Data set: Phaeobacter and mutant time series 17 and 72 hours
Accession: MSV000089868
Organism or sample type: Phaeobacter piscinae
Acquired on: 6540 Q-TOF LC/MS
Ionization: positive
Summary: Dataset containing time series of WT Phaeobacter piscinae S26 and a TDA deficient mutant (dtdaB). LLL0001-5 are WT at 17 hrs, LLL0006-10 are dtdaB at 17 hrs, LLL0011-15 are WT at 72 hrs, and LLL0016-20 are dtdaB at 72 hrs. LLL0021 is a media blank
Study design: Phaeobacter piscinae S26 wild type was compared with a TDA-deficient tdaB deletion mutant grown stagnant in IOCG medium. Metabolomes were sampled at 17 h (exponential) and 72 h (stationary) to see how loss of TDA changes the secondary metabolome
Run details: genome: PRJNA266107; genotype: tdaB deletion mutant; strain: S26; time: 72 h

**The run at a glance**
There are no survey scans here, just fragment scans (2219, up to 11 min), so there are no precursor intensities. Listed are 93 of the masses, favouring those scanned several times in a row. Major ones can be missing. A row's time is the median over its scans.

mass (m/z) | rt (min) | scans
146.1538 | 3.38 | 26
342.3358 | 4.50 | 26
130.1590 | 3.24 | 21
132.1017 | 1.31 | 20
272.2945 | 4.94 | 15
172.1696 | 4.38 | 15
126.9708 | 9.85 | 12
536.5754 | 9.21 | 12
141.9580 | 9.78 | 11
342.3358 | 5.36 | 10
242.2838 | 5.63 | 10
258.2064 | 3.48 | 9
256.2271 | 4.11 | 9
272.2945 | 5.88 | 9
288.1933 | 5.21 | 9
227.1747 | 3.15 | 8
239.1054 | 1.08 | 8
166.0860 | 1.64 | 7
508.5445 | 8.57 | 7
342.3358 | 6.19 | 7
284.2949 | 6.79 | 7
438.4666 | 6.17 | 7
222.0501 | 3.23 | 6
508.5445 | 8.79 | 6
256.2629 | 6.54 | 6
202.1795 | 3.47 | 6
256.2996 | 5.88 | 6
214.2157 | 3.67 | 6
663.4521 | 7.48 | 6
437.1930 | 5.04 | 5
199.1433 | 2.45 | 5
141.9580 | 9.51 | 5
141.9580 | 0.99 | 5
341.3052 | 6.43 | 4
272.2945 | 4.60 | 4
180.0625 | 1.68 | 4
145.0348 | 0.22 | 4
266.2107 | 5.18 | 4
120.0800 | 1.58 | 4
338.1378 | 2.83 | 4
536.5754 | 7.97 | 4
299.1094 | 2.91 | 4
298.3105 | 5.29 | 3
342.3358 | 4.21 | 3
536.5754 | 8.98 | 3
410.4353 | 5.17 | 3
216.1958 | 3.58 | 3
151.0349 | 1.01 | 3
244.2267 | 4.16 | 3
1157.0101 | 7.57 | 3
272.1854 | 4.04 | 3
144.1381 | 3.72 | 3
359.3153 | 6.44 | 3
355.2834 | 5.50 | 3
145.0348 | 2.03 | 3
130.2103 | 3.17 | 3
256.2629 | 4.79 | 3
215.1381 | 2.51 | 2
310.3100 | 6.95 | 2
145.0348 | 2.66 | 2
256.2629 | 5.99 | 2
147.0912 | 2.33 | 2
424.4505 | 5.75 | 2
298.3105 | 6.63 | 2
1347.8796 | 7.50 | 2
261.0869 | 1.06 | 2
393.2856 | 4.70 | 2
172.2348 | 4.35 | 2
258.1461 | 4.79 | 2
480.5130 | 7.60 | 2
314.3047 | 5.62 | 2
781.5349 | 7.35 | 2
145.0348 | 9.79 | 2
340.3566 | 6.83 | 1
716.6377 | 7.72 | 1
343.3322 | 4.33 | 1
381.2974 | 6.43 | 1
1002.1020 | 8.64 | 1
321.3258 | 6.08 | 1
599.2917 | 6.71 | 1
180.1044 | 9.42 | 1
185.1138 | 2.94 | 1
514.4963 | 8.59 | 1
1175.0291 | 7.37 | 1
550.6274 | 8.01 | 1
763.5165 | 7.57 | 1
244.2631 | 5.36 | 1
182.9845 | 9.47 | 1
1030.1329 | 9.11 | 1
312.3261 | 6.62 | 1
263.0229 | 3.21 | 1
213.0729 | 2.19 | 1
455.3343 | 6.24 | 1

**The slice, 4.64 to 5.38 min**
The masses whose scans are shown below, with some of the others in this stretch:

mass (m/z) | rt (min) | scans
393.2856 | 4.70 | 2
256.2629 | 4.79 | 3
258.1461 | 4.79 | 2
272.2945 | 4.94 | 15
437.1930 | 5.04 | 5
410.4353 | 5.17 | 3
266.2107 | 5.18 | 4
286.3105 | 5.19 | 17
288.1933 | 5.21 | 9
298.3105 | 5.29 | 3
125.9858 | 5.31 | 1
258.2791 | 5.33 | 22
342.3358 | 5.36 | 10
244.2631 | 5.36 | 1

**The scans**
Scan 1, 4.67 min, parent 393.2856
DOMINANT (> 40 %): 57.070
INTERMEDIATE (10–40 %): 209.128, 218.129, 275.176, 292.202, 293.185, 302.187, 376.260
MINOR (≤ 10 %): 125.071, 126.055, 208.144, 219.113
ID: Likely CC(C)(C)C(=O)Nc1cc(NC(=O)C(C)(C)C)cc(NC(=O)C(C)(C)C)c1 (C21H33N3O3, [M+NH4]+). Confidence 0.71.
Candidates for C21H33N3O3 [M+NH4]+, with the chance of each:
  CC(C)(C)C(=O)Nc1cc(NC(=O)C(C)(C)C)cc(NC(=O)C(C)(C)C)c1 (71%)
  CC(C)(C)C(=O)Nc1cccc(NC(=O)C(C)(C)C)c1NC(=O)C(C)(C)C (4%)
  none of these (25%)
Peak assignments:
  m/z 57.070 C4H9+ (piece *C(C)(C)C)
  m/z 125.071 C6H9N2O+
  m/z 126.055 C6H8NO2+
  m/z 208.144 C11H18N3O+
  m/z 209.128 C11H17N2O2+
  m/z 218.129 C12H16N3O+
  m/z 219.113 C12H15N2O2+
  m/z 275.176 C16H23N2O2+ (piece *c1cc(NC(=O)C(C)(C)C)cc(NC(=O)C(C)(C)C)c1)
  m/z 292.202 C16H26N3O2+ (piece *Nc1cc(NC(=O)C(C)(C)C)cc(NC(=O)C(C)(C)C)c1)
  m/z 293.185 C16H25N2O3+
  m/z 302.187 C19H26O3+•
  m/z 376.260 C21H34N3O3+ loss of NH3

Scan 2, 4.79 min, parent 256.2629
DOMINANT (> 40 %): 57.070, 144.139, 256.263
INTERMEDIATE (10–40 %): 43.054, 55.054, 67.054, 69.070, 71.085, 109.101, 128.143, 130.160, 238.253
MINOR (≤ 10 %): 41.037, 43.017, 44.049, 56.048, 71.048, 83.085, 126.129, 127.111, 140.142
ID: Likely formula C16H33NO ([M+H]+, ion C16H34NO+). Confidence 0.95.
Peak assignments:
  m/z 43.017 C2H3O+
  m/z 43.054 C3H7+
  m/z 44.049 C2H6N+
  m/z 55.054 C4H7+
  m/z 56.048 C3H6N+
  m/z 57.070 C4H9+
  m/z 67.054 C5H7+
  m/z 69.070 C5H9+
  m/z 71.048 C4H7O+
  m/z 71.085 C5H11+
  m/z 83.085 C6H11+
  m/z 109.101 C8H13+
  m/z 127.111 C8H15O+
  m/z 128.143 C8H18N+
  m/z 130.160 C8H20N+
  m/z 144.139 C8H18NO+
  m/z 238.253 C16H32N+ loss of H2O
  m/z 256.263 C16H34NO+ (precursor)

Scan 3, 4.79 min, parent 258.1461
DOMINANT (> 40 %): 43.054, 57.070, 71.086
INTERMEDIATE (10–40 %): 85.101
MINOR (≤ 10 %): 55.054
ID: Low-mass fragments fit 85.101 C6H13+, 71.086 C5H11+, 57.070 C4H9+, 55.054 C4H7+, 43.054 C3H7+. Formula candidates: C11H25KNO3+, score 0.13.

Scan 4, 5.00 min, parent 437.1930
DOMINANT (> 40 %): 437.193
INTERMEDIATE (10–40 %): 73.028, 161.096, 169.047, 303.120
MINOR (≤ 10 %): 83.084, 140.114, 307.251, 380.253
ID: Ion formula probably C24H30NaO6+. This scan alone may not settle the call. Confidence 0.72.
Candidates for C24H30O6 [M+Na]+, with the chance of each:
  Dimethyldibenzylidene sorbitol, Cc1ccc(C2OC3COC(c4ccc(C)c(C)c4)OC3C(C(O)CO)O2)cc1C (12%)
  CCc1ccc(C2OC3COC(c4ccc(CC)cc4)OC3C(C(O)CO)O2)cc1 (6%)
  none of these (82%)
Peak assignments:
  m/z 73.028 C3H5O2+
  m/z 83.084 C6H11+
  m/z 161.096 C11H13O+
  m/z 169.047 C6H10NaO4+
  m/z 437.193 C24H30NaO6+ (precursor)

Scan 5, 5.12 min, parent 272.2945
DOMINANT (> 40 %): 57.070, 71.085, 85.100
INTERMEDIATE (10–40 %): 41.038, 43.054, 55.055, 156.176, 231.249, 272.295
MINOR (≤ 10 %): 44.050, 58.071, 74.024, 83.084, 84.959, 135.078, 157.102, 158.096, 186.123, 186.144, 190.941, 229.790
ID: Likely formula C17H37NO ([M+H]+, ion C17H38NO+). Confidence 0.92.
Candidates for C17H37NO [M+H]+, with the chance of each:
  CCCCCCCCCCCCCCCCCON (in silico) (12%)
  N-heptadecylhydroxylamine, CCCCCCCCCCCCCCCCCNO (11%)
  N-heptadecan-2-ylhydroxylamine, CCCCCCCCCCCCCCCC(C)NO (4%)
  none of these (73%)
Peak assignments:
  m/z 41.038 C3H5+
  m/z 43.054 C3H7+
  m/z 44.050 C2H6N+
  m/z 55.055 C4H7+
  m/z 57.070 C4H9+
  m/z 71.085 C5H11+
  m/z 85.100 C6H13+
  m/z 156.176 C10H22N+
  m/z 272.295 C17H38NO+ (precursor)

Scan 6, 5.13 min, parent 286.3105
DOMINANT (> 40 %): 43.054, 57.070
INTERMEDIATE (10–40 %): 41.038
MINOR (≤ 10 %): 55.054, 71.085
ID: Ion formula C18H40NO+; adduct and structure open. Confidence 0.93.
Peak assignments:
  m/z 41.038 C3H5+
  m/z 43.054 C3H7+
  m/z 55.054 C4H7+
  m/z 57.070 C4H9+
  m/z 71.085 C5H11+

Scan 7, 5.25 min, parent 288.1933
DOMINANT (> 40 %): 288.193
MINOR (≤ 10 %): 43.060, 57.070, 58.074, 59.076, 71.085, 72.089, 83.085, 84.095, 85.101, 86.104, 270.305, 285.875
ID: Ion formula C16H27NNaO2+; adduct and structure open. Another ion of the same compound would help confirm this. Confidence 0.95.
Peak assignments:
  m/z 57.070 C4H9+
  m/z 71.085 C5H11+
  m/z 83.085 C6H11+
  m/z 85.101 C6H13+
  m/z 288.193 C16H27NNaO2+ (precursor)

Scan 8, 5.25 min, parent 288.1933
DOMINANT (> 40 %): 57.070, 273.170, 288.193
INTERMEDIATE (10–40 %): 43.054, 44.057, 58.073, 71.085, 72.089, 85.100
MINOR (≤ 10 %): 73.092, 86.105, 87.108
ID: Ion formula C16H27NNaO2+; adduct and structure open. Another ion of the same compound would help confirm this. Confidence 0.92.
Peak assignments:
  m/z 43.054 C3H7+
  m/z 57.070 C4H9+
  m/z 71.085 C5H11+
  m/z 85.100 C6H13+
  m/z 273.170 C15H24NNaO2+•
  m/z 288.193 C16H27NNaO2+ (precursor)

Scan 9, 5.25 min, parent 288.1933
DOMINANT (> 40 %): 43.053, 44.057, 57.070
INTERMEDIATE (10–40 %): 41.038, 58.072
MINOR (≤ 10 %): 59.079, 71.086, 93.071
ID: Ion formula C16H27NNaO2+; adduct and structure open. Another ion of the same compound would help confirm this. Confidence 0.91.
Peak assignments:
  m/z 41.038 C3H5+
  m/z 43.053 C3H7+
  m/z 57.070 C4H9+
  m/z 71.086 C5H11+
  m/z 93.071 C7H9+

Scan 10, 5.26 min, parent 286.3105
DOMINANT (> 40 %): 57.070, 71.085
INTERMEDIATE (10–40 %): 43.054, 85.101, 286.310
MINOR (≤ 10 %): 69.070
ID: Ion formula C18H40NO+; adduct and structure open. Confidence 1.00.
Peak assignments:
  m/z 43.054 C3H7+
  m/z 57.070 C4H9+
  m/z 69.070 C5H9+
  m/z 71.085 C5H11+
  m/z 85.101 C6H13+
  m/z 286.310 C18H40NO+ (precursor)

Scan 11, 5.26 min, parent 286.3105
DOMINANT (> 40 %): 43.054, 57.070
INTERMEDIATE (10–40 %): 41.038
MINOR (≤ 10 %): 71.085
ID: Ion formula C18H40NO+; adduct and structure open. Confidence 0.93.
Peak assignments:
  m/z 41.038 C3H5+
  m/z 43.054 C3H7+
  m/z 57.070 C4H9+
  m/z 71.085 C5H11+

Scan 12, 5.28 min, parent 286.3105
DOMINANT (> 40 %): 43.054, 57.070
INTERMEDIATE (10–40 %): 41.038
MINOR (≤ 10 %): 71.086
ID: Ion formula C18H40NO+; adduct and structure open. Confidence 0.93.
Peak assignments:
  m/z 41.038 C3H5+
  m/z 43.054 C3H7+
  m/z 57.070 C4H9+
  m/z 71.086 C5H11+

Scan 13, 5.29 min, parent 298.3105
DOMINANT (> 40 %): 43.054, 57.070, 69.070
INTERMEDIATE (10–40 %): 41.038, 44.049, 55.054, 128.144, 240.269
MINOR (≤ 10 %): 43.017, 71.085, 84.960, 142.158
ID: Likely formula C19H39NO ([M+H]+, ion C19H40NO+). Confidence 0.94.
Peak assignments:
  m/z 41.038 C3H5+
  m/z 43.017 C2H3O+
  m/z 43.054 C3H7+
  m/z 44.049 C2H6N+
  m/z 55.054 C4H7+
  m/z 57.070 C4H9+
  m/z 69.070 C5H9+
  m/z 71.085 C5H11+
  m/z 128.144 C8H18N+
  m/z 142.158 C9H20N+
  m/z 240.269 C16H34N+ loss of C3H6O

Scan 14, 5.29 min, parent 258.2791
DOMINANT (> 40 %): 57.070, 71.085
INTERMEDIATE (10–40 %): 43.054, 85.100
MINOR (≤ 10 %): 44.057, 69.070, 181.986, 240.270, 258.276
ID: Ion formula probably C16H36NO+. Confidence 0.83.
Peak assignments:
  m/z 43.054 C3H7+
  m/z 57.070 C4H9+
  m/z 69.070 C5H9+
  m/z 71.085 C5H11+
  m/z 85.100 C6H13+
  m/z 240.270 C16H34N+ loss of H2O
  m/z 258.276 C16H36NO+ (precursor)

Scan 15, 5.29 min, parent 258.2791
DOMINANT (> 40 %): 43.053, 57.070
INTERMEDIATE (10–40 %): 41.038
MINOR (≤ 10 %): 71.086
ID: Ion formula C16H36NO+; adduct and structure open. Confidence 0.96.
Peak assignments:
  m/z 41.038 C3H5+
  m/z 43.053 C3H7+
  m/z 57.070 C4H9+
  m/z 71.086 C5H11+

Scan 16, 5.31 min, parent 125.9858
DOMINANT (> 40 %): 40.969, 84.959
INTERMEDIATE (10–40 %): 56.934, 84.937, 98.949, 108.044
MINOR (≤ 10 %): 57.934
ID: Likely inorganic or metal-containing ion. This scan alone may not settle the call. Confidence 0.62.

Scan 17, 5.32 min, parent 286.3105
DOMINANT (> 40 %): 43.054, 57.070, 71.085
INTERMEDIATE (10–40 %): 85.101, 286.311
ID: Ion formula C18H40NO+; adduct and structure open. Confidence 1.00.
Peak assignments:
  m/z 43.054 C3H7+
  m/z 57.070 C4H9+
  m/z 71.085 C5H11+
  m/z 85.101 C6H13+
  m/z 286.311 C18H40NO+ (precursor)

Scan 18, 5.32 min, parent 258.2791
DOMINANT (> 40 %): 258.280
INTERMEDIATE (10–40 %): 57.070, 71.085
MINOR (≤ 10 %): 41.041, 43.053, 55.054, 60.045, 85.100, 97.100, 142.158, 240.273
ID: Likely formula C16H35NO ([M+H]+, ion C16H36NO+). Confidence 0.97.
Peak assignments:
  m/z 43.053 C3H7+
  m/z 55.054 C4H7+
  m/z 57.070 C4H9+
  m/z 60.045 C2H6NO+
  m/z 71.085 C5H11+
  m/z 85.100 C6H13+
  m/z 97.100 C7H13+
  m/z 142.158 C9H20N+
  m/z 258.280 C16H36NO+ (precursor)

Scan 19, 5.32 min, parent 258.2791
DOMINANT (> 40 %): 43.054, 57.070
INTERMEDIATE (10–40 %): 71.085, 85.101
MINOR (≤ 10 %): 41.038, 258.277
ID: Ion formula C16H36NO+; adduct and structure open. Confidence 0.99.
Peak assignments:
  m/z 41.038 C3H5+
  m/z 43.054 C3H7+
  m/z 57.070 C4H9+
  m/z 71.085 C5H11+
  m/z 85.101 C6H13+
  m/z 258.277 C16H36NO+ (precursor)

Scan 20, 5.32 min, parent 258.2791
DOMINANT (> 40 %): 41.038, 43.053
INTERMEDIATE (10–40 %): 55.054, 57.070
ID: Ion formula C16H36NO+; adduct and structure open. Confidence 0.96.
Peak assignments:
  m/z 41.038 C3H5+
  m/z 43.053 C3H7+
  m/z 55.054 C4H7+
  m/z 57.070 C4H9+

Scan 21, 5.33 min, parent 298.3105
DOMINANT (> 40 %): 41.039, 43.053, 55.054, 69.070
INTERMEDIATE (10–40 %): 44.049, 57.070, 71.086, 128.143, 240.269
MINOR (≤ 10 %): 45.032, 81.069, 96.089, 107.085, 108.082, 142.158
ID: Likely formula C19H39NO ([M+H]+, ion C19H40NO+). Confidence 0.94.
Peak assignments:
  m/z 41.039 C3H5+
  m/z 43.053 C3H7+
  m/z 44.049 C2H6N+
  m/z 45.032 C2H5O+
  m/z 55.054 C4H7+
  m/z 57.070 C4H9+
  m/z 69.070 C5H9+
  m/z 71.086 C5H11+
  m/z 81.069 C6H9+
  m/z 107.085 C8H11+
  m/z 128.143 C8H18N+
  m/z 142.158 C9H20N+
  m/z 240.269 C16H34N+ loss of C3H6O

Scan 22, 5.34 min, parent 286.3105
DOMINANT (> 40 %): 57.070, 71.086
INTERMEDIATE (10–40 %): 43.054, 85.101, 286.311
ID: Ion formula C18H40NO+; adduct and structure open. Confidence 1.00.
Peak assignments:
  m/z 43.054 C3H7+
  m/z 57.070 C4H9+
  m/z 71.086 C5H11+
  m/z 85.101 C6H13+
  m/z 286.311 C18H40NO+ (precursor)

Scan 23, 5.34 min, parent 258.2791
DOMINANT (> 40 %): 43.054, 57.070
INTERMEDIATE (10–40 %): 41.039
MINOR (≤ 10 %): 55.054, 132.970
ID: Ion formula C16H36NO+; adduct and structure open. Confidence 0.96.
Peak assignments:
  m/z 41.039 C3H5+
  m/z 43.054 C3H7+
  m/z 55.054 C4H7+
  m/z 57.070 C4H9+

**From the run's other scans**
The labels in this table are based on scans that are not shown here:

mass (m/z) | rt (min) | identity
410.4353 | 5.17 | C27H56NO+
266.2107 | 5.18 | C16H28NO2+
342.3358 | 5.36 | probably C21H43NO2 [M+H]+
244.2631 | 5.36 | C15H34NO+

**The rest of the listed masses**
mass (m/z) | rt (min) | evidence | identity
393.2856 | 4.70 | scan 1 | likely CC(C)(C)C(=O)Nc1cc(NC(=O)C(C)(C)C)cc(NC(=O)C(C)(C)C)c1, C21H33N3O3 [M+NH4]+, usually a lab contaminant
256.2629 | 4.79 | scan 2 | probably C16H33NO [M+H]+
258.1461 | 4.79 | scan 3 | unlabelled
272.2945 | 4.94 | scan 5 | probably C17H37NO [M+H]+
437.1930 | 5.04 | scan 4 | tentatively C24H30NaO6+
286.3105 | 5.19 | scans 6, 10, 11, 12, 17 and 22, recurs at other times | C18H40NO+ (perhaps background, or a peak's tail)
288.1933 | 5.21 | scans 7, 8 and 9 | probably C16H27NNaO2+
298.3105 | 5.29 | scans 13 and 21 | probably C19H39NO [M+H]+
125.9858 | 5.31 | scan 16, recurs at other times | probably an inorganic or metal-containing ion (perhaps background, or a peak's tail)
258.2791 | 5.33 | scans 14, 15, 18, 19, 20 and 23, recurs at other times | probably C16H35NO [M+H]+ (perhaps background, or a peak's tail)